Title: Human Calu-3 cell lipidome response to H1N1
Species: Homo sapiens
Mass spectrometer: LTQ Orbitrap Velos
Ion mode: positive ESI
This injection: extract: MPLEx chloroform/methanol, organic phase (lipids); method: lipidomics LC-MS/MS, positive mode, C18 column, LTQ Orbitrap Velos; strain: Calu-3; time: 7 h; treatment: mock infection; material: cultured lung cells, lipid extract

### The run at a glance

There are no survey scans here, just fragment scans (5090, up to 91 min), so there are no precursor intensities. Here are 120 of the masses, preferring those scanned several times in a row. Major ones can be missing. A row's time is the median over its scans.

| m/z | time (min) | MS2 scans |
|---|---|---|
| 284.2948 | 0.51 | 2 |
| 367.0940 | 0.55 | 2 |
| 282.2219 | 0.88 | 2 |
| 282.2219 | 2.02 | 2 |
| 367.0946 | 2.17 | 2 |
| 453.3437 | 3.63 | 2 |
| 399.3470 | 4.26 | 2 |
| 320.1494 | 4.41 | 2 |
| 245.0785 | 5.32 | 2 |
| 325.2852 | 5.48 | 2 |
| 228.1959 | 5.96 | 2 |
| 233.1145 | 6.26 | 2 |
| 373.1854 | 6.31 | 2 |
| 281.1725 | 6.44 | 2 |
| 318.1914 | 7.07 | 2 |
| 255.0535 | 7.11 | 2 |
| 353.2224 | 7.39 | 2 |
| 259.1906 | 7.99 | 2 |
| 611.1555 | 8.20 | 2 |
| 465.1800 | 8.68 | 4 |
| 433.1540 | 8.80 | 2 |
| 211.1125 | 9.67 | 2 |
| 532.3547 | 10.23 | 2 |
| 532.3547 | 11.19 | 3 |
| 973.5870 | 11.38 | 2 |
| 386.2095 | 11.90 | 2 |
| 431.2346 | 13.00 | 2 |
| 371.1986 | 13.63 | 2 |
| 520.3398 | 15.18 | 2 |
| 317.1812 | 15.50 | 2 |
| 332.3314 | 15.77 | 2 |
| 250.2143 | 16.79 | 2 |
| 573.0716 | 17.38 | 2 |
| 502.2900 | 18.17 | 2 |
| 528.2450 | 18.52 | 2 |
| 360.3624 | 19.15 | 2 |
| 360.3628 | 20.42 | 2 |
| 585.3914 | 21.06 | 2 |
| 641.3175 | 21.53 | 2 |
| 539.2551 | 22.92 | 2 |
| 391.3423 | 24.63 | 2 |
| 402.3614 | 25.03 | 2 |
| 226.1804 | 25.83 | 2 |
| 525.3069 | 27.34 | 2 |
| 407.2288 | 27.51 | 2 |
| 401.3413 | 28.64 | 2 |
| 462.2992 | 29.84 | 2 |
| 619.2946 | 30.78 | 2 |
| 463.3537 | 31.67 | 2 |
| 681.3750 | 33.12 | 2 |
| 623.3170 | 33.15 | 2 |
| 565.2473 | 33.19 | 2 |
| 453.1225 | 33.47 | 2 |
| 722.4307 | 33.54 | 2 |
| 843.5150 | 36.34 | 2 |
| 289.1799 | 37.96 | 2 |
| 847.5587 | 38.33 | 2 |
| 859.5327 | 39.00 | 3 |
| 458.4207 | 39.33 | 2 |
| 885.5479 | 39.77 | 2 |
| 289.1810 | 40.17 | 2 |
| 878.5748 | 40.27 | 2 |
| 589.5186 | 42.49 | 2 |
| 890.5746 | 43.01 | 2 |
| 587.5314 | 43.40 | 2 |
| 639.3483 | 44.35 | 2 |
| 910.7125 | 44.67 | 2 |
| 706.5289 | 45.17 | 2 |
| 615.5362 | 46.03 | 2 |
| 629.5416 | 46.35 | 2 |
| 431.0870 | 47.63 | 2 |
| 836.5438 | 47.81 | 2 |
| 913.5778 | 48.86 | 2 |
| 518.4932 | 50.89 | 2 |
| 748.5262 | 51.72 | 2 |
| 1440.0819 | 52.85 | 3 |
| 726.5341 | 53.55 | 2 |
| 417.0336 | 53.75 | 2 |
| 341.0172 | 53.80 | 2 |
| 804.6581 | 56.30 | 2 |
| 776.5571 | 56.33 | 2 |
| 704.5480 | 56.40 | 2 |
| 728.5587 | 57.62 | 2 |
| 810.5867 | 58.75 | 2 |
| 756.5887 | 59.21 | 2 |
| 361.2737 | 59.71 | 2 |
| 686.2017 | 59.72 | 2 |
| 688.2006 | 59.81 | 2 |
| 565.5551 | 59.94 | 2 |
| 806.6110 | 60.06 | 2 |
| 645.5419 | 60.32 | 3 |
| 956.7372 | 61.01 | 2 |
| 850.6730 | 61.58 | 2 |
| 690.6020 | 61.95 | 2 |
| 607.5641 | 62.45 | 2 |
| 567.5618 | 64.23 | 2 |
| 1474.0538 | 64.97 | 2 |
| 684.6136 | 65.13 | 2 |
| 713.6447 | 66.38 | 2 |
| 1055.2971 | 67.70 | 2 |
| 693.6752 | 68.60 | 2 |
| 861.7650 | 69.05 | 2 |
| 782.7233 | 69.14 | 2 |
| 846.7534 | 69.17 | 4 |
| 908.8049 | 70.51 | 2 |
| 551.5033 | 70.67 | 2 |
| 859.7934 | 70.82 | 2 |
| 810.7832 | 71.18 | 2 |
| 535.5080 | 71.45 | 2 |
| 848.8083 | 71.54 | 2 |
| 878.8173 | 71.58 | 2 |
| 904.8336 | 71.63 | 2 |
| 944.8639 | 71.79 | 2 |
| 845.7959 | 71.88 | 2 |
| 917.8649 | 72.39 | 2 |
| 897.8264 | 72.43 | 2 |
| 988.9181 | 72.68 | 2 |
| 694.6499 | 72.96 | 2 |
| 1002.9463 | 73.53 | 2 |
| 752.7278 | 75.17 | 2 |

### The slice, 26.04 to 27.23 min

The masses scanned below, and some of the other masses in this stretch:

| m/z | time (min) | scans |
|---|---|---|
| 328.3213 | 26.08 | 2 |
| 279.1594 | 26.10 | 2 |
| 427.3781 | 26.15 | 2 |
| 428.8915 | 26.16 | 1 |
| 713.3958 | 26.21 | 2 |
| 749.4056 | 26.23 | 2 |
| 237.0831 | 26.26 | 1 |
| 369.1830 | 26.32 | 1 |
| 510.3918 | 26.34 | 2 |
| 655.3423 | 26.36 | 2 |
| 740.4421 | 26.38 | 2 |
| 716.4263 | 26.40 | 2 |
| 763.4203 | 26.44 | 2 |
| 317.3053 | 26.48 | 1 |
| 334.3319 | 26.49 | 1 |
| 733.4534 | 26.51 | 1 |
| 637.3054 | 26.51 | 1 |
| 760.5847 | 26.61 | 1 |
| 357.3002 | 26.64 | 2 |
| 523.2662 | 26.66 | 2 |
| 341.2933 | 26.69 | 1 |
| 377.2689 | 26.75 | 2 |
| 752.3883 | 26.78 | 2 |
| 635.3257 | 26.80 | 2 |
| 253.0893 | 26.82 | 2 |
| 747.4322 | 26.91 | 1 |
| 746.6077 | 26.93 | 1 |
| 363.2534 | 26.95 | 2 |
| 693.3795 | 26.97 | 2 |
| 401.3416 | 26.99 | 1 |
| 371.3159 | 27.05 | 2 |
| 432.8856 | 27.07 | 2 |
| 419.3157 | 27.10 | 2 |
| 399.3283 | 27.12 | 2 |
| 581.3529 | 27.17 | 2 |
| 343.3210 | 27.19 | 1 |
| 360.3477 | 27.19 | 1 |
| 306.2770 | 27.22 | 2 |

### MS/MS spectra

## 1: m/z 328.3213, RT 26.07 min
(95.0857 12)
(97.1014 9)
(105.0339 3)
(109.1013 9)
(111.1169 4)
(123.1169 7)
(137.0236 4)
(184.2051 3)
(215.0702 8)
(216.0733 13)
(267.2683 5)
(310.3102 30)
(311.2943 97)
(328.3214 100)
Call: [M+H]+ of C20H41NO2; a weak lead is NAE 18:0, CCCCCCCCCCCCCCCCCC(=O)NCCO or something close to it. Estimated probability 0.69.
Peaks:
  m/z 95.0857 C7H11+
  m/z 97.1014 C7H13+
  m/z 109.1013 C8H13+
  m/z 111.1169 C8H15+
  m/z 123.1169 C9H15+
  m/z 267.2683 C18H35O+
  m/z 310.3102 C20H40NO+
  m/z 311.2943 C20H39O2+
  m/z 328.3214 precursor

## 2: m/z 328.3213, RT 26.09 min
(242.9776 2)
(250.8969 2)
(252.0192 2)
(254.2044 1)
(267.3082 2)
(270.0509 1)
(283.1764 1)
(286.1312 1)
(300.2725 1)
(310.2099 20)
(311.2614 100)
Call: Ion formula C20H42NO2+; adduct and structure open. Much of the strong signal is not assigned to this ion.

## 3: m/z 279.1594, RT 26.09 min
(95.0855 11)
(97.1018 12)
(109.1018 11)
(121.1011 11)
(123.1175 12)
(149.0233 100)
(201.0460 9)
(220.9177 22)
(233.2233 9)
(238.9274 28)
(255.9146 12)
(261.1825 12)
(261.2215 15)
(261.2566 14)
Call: C16H23O4+; most likely C16H22O4 as [M+H]+. No structure assigned. Estimated probability 0.95. Class: Benzene and substituted derivatives.
Peaks:
  m/z 95.0855 C7H11+
  m/z 97.1018 C7H13+
  m/z 109.1018 C8H13+
  m/z 121.1011 C9H13+
  m/z 123.1175 C9H15+
  m/z 149.0233 C8H5O3+

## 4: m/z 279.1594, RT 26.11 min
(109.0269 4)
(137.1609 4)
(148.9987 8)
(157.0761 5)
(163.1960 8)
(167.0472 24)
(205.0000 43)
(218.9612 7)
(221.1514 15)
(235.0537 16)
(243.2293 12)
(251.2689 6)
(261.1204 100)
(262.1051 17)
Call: Ion formula C16H23O4+; adduct and structure open. This scan alone may not settle the call. Much of the strong signal is not assigned to this ion.

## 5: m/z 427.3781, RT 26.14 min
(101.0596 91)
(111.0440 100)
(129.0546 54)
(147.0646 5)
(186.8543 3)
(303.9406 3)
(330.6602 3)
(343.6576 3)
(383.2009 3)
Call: C26H51O4+; most likely C26H50O4 as [M+H]+. No structure assigned. Estimated probability 0.99. Class: Fatty Acyls.
Peaks:
  m/z 101.0596 C5H9O2+
  m/z 111.0440 C6H7O2+
  m/z 129.0546 C6H9O3+
  m/z 147.0646 C6H11O4+
Candidates for C26H50O4 [M+H]+, with the chance of each:
  bis(8-methylnonyl) hexanedioate, CC(C)CCCCCCCOC(=O)CCCCC(=O)OCCCCCCCC(C)C, p=0.21
  didecyl hexanedioate, CCCCCCCCCCOC(=O)CCCCC(=O)OCCCCCCCCCC, p=0.08
  bis(5-methyl-2-propan-2-ylhexyl) hexanedioate, CC(C)CCC(COC(=O)CCCCC(=O)OCC(CCC(C)C)C(C)C)C(C)C, p=0.03
  other, p=0.68

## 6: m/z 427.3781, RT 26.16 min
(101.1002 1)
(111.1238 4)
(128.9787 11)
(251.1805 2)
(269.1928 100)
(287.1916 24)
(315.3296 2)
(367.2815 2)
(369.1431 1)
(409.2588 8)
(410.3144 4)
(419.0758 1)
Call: Ion formula C26H51O4+; adduct and structure open. This scan alone may not settle the call. Much of the strong signal is not assigned to this ion.

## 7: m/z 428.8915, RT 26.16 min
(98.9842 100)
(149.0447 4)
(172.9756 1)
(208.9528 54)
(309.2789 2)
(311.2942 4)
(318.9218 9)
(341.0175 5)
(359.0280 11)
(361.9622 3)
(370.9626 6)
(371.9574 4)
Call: [M+H]+ of C9H15Cl6O4P; probably Tris(1,3-dichloro-2-propyl) phosphate, O=P(OC(CCl)CCl)(OC(CCl)CCl)OC(CCl)CCl or a near isomer. Estimated probability 0.77. Class: Organic phosphoric acids and derivatives.
Peaks:
  m/z 208.9528 C3H8Cl2O4P+
Candidates for C9H15Cl6O4P [M+H]+, with the chance of each:
  Tris(1,3-dichloro-2-propyl) phosphate, O=P(OC(CCl)CCl)(OC(CCl)CCl)OC(CCl)CCl, p=0.40
  other, p=0.60

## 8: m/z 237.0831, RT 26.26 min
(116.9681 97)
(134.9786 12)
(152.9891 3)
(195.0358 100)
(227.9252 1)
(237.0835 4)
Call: Reads as inorganic or metal-containing ion. Estimated probability 0.93.

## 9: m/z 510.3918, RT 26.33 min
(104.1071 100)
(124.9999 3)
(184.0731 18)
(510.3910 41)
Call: Probably LPC O-18:0, C26H56NO6P, as [M+H]+. Estimated probability 0.75.
Peaks:
  m/z 104.1071 C5H14NO+
  m/z 184.0731 C5H15NO4P+
  m/z 510.3910 precursor

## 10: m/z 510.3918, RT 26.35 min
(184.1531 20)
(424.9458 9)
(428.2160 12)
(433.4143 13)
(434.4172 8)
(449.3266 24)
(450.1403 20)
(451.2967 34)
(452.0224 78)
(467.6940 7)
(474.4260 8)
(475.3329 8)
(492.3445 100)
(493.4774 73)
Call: Ion formula C26H57NO6P+; adduct and structure open. This scan alone may not settle the call. Much of the strong signal is not assigned to this ion.

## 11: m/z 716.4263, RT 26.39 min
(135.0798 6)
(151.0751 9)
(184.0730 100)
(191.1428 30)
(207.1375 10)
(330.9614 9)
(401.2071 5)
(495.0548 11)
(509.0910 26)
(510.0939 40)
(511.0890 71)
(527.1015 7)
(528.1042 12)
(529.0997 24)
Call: phosphatidylcholine; PC 32:9; C40H62NO8P; [M+H]+.
Peaks:
  m/z 135.0798 C9H11O+
  m/z 151.0751 C9H11O2+
  m/z 184.0730 C5H15NO4P+
  m/z 191.1428 C13H19O+
  m/z 207.1375 C13H19O2+
  m/z 401.2071 C20H34O6P+

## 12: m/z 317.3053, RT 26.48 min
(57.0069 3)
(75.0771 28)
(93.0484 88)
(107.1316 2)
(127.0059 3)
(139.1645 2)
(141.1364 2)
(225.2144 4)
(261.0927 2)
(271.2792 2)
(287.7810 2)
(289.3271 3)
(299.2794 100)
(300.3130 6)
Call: Best ion formula, uncertain: C19H41O3+. This scan alone may not settle the call. Much of the strong signal is not assigned to this ion.

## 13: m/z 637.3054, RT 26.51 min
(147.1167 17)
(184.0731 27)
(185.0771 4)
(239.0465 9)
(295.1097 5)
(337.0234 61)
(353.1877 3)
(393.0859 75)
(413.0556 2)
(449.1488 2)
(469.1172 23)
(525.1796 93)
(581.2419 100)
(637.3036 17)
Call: C33H51O8P2+; most likely C33H50O8P2 as [M+H]+. No structure assigned. Estimated probability 0.75.
Peaks:
  m/z 147.1167 C11H15+
  m/z 239.0465 C11H12O4P+
  m/z 295.1097 C15H20O4P+
  m/z 337.0234 C11H15O8P2+
  m/z 393.0859 C15H23O8P2+
  m/z 469.1172 C21H27O8P2+
  m/z 525.1796 C25H35O8P2+
  m/z 581.2419 C29H43O8P2+
  m/z 637.3036 precursor
Candidates for C33H50O8P2 [M+H]+, with the chance of each:
  CC(C)(C)c1ccc(OP2(=O)OCC3(CO2)COP(=O)(Oc2ccc(C(C)(C)C)cc2C(C)(C)C)OC3)c(C(C)(C)C)c1, p=0.38
  other, p=0.62

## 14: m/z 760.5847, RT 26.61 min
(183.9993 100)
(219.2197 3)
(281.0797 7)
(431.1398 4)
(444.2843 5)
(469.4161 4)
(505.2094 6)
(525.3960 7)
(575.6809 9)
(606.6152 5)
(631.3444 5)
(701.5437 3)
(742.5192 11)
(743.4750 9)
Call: Best ion formula, uncertain: C42H83NO8P+.

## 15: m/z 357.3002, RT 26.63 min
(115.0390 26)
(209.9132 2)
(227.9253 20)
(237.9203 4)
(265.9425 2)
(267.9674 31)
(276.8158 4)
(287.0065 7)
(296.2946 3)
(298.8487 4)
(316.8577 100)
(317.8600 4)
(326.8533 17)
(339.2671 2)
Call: Best ion formula, uncertain: C21H41O4+. Much of the strong signal is not assigned to this ion.

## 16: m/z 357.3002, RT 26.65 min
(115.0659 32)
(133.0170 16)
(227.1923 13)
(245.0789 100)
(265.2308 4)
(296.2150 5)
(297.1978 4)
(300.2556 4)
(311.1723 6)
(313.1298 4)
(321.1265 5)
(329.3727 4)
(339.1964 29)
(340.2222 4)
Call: Ion formula C21H41O4+; adduct and structure open. This scan alone may not settle the call. Much of the strong signal is not assigned to this ion.

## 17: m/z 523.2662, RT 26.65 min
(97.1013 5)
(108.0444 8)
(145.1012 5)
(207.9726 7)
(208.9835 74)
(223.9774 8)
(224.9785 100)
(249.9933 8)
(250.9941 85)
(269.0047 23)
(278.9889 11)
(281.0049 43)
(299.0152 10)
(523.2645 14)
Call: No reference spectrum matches. No formula scored well. Low-mass fragments fit 145.1012 C11H13+, 108.0444 C6H6NO+.

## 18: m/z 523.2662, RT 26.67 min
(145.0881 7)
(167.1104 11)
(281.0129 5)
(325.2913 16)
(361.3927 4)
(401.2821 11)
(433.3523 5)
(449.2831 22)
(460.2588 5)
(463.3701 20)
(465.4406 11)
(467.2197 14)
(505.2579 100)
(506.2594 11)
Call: Best ion formula, uncertain: C29H40NaO7+. Estimated probability 0.55.
Peaks:
  m/z 401.2821 C27H38NaO+
  m/z 505.2579 C29H38NaO6+

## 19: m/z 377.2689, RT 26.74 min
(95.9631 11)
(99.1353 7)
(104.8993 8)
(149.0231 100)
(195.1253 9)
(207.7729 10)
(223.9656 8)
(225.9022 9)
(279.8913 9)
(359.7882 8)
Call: Best ion formula, uncertain: C23H37O4+. This scan alone may not settle the call. Estimated probability 0.69.
Peaks:
  m/z 149.0231 C8H5O3+
Candidates for C23H36O4 [M+H]+, with the chance of each:
  2-(3,12-dimethyltridecan-4-yloxycarbonyl)benzoic acid, CCC(C)C(CCCCCCCC(C)C)OC(=O)c1ccccc1C(=O)O, p=0.06
  2-O-decyl 1-O-pentyl benzene-1,2-dicarboxylate, CCCCCCCCCCOC(=O)c1ccccc1C(=O)OCCCCC, p=0.03
  2-(2-methyltetradecan-5-yloxycarbonyl)benzoic acid, CCCCCCCCCC(CCC(C)C)OC(=O)c1ccccc1C(=O)O, p=0.03
  2-(2,12-dimethyltridecan-4-yloxycarbonyl)benzoic acid, CC(C)CCCCCCCC(CC(C)C)OC(=O)c1ccccc1C(=O)O, p=0.03
  2-(13-methyltetradecan-5-yloxycarbonyl)benzoic acid, CCCCC(CCCCCCCC(C)C)OC(=O)c1ccccc1C(=O)O, p=0.03
  other, p=0.82

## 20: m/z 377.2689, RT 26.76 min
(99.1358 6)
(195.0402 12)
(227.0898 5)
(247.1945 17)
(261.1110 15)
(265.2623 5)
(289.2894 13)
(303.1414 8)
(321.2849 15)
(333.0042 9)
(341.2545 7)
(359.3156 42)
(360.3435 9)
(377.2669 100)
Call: Best ion formula, uncertain: C23H37O4+. This scan alone may not settle the call.

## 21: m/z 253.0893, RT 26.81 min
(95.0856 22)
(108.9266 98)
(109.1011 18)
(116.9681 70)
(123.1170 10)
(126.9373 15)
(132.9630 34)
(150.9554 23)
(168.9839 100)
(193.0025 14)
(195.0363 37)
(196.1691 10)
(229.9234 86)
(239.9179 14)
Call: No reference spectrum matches. No formula scored well. Low-mass fragments fit 123.1170 C9H15+, 109.1011 C8H13+, 95.0856 C7H11+.

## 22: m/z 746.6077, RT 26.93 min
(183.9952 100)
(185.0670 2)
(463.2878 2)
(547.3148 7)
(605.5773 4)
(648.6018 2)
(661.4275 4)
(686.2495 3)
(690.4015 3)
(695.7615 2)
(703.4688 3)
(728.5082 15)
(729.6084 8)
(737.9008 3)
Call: Best ion formula, uncertain: C42H85NO7P+.

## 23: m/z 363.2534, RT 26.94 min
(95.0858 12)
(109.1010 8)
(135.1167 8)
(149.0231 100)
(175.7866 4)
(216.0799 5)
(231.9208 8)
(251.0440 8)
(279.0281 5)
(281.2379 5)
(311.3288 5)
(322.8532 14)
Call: C22H35O4+; most likely C22H34O4 as [M+H]+. No structure assigned. Estimated probability 0.84. Class: Benzene and substituted derivatives.
Peaks:
  m/z 95.0858 C7H11+
  m/z 109.1010 C8H13+
  m/z 135.1167 C10H15+
  m/z 149.0231 C8H5O3+
Candidates for C22H34O4 [M+H]+, with the chance of each:
  Diheptyl phthalate, CCCCCCCOC(=O)c1ccccc1C(=O)OCCCCCCC, p=0.14
  Diisoheptyl phthalate, CC(C)CCCCOC(=O)c1ccccc1C(=O)OCCCCC(C)C, p=0.08
  2-(12-methyltridecoxycarbonyl)benzoic acid, CC(C)CCCCCCCCCCCOC(=O)c1ccccc1C(=O)O, p=0.03
  other, p=0.75

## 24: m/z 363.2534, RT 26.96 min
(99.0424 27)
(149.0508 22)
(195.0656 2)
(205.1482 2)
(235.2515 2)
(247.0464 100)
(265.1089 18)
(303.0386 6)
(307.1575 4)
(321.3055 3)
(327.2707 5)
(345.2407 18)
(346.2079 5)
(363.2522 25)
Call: Ion formula C22H35O4+; adduct and structure open. This scan alone may not settle the call. Much of the strong signal is not assigned to this ion.

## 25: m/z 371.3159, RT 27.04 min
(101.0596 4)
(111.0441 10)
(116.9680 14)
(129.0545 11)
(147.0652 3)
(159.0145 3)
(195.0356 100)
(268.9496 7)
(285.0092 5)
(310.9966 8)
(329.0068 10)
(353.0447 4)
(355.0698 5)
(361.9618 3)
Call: Ion formula C22H43O4+; adduct and structure open. Much of the strong signal is not assigned to this ion.

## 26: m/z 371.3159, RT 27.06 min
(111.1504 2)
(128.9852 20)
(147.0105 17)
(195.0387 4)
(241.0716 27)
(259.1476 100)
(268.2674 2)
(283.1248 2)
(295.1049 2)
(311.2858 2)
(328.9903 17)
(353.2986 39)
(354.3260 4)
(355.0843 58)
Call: Ion formula C22H43O4+; adduct and structure open. This scan alone may not settle the call. Much of the strong signal is not assigned to this ion.

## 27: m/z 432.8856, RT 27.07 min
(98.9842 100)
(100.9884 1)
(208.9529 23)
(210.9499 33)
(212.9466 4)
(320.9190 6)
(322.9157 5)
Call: Reads as inorganic or metal-containing ion. Estimated probability 0.80.

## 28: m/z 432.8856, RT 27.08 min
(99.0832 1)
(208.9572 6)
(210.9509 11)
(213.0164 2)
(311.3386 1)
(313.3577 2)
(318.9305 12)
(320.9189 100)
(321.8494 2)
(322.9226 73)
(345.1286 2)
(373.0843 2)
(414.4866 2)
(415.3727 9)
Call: Reads as inorganic or metal-containing ion. This scan alone may not settle the call. Estimated probability 0.78.

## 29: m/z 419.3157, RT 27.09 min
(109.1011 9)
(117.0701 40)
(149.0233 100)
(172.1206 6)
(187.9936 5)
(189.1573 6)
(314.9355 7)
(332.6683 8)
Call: C26H43O4+; most likely C26H42O4 as [M+H]+. No structure assigned. Estimated probability 0.70. Class: Benzene and substituted derivatives.
Peaks:
  m/z 109.1011 C8H13+
  m/z 117.0701 C9H9+
  m/z 149.0233 C8H5O3+
Candidates for C26H42O4 [M+H]+, with the chance of each:
  Diisononyl phthalate, CC(C)CCCCCCOC(=O)c1ccccc1C(=O)OCCCCCCC(C)C, p=0.16
  Octyl decyl phthalate, CCCCCCCCCCOC(=O)c1ccccc1C(=O)OCCCCCCCC, p=0.05
  Dinonyl phthalate, CCCCCCCCCOC(=O)c1ccccc1C(=O)OCCCCCCCCC, p=0.03
  other, p=0.76

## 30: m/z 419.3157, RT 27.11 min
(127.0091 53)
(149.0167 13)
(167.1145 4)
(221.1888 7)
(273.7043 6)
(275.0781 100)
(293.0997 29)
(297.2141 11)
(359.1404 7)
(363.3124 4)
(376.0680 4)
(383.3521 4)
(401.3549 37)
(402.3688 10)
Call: Ion formula C26H43O4+; adduct and structure open. This scan alone may not settle the call. Much of the strong signal is not assigned to this ion.

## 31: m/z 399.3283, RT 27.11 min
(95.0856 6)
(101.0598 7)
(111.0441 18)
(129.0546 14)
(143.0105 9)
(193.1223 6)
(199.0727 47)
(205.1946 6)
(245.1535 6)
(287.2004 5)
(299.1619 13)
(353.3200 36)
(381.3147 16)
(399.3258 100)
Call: Best ion formula, uncertain: C27H43O2+. Estimated probability 0.76.
Peaks:
  m/z 95.0856 C7H11+
  m/z 101.0598 C5H9O2+
  m/z 111.0441 C6H7O2+
  m/z 193.1223 C12H17O2+
  m/z 205.1946 C15H25+
  m/z 245.1535 C16H21O2+
  m/z 287.2004 C19H27O2+
  m/z 353.3200 C26H41+
  m/z 381.3147 C27H41O+
  m/z 399.3258 precursor

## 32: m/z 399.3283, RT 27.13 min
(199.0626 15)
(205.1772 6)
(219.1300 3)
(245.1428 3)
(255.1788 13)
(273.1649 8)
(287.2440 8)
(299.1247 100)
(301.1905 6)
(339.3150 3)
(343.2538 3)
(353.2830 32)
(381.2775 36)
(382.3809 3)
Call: Best ion formula, uncertain: C27H43O2+. This scan alone may not settle the call. Much of the strong signal is not assigned to this ion.

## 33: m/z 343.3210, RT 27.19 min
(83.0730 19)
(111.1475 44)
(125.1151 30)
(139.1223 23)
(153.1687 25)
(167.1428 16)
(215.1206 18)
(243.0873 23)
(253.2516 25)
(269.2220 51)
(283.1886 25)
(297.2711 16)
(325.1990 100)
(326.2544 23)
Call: Best ion formula, uncertain: C21H43O3+. Much of the strong signal is not assigned to this ion.

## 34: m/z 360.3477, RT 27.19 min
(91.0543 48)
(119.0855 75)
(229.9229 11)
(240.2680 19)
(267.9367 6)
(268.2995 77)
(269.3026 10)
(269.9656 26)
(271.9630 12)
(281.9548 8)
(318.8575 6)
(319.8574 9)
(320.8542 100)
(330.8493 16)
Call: Best ion formula, uncertain: C21H46NO3+. This scan alone may not settle the call. Estimated probability 0.69.
Peaks:
  m/z 91.0543 C7H7+
  m/z 119.0855 C9H11+
  m/z 240.2680 C16H34N+
  m/z 268.2995 C18H38N+
Candidates for C21H42O3 [M+NH4]+, with the chance of each:
  Propylene glycol monostearate, CCCCCCCCCCCCCCCCCC(=O)OCC(C)O, p=0.14
  other, p=0.86

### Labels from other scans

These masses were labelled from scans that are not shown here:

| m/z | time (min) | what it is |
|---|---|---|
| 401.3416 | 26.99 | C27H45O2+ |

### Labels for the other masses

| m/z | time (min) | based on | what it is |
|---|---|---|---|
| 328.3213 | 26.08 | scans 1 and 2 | tentatively NAE 18:0 or an isomer, C20H41NO2 [M+H]+ |
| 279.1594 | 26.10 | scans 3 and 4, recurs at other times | probably C16H22O4 [M+H]+ (perhaps background, or a peak's tail) |
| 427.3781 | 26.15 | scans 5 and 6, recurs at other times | probably C26H50O4 [M+H]+ (perhaps background, or a peak's tail) |
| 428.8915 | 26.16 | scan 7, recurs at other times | likely Tris(1,3-dichloro-2-propyl) phosphate or an isomer, C9H15Cl6O4P [M+H]+, usually a lab contaminant (perhaps background, or a peak's tail) |
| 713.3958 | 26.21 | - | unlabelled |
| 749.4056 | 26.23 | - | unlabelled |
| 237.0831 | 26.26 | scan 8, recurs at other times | probably an inorganic or metal-containing ion (perhaps background, or a peak's tail) |
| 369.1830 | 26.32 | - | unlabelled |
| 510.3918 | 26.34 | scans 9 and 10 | likely LPC O-18:0, C26H56NO6P [M+H]+ |
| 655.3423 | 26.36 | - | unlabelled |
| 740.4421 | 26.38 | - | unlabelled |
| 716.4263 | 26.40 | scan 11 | PC 32:9, C40H62NO8P [M+H]+ |
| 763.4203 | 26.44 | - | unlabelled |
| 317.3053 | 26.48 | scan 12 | tentatively C19H41O3+ (the spectrum may be mixed) |
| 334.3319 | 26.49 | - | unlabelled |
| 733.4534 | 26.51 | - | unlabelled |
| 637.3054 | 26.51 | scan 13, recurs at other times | probably C33H50O8P2 [M+H]+ (perhaps background, or a peak's tail) |
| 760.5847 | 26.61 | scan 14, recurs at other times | tentatively C42H83NO8P+ (perhaps background, or a peak's tail) |
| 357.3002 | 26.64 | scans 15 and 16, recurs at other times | tentatively C21H41O4+ (the spectrum may be mixed) (perhaps background, or a peak's tail) |
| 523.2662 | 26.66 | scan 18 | tentatively C29H40NaO7+ |
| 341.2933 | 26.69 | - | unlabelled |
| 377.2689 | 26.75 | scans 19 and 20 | tentatively C23H37O4+ |
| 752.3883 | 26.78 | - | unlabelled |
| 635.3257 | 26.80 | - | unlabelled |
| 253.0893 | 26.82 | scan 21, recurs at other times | unlabelled (perhaps background, or a peak's tail) |
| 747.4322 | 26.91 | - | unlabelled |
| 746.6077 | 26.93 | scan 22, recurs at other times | tentatively C42H85NO7P+ (perhaps background, or a peak's tail) |
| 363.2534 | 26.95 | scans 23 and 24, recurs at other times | probably C22H34O4 [M+H]+ (perhaps background, or a peak's tail) |
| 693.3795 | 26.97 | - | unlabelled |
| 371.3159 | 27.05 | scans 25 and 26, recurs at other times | probably C22H43O4+ (the spectrum may be mixed) (perhaps background, or a peak's tail) |
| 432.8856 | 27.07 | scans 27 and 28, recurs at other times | probably an inorganic or metal-containing ion (perhaps background, or a peak's tail) |
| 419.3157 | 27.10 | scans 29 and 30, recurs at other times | probably C26H42O4 [M+H]+ (perhaps background, or a peak's tail) |
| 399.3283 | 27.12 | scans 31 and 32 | tentatively C27H43O2+ |
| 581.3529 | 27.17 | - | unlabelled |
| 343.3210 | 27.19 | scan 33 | tentatively C21H43O3+ (the spectrum may be mixed) |
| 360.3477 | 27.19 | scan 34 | tentatively C21H46NO3+ |
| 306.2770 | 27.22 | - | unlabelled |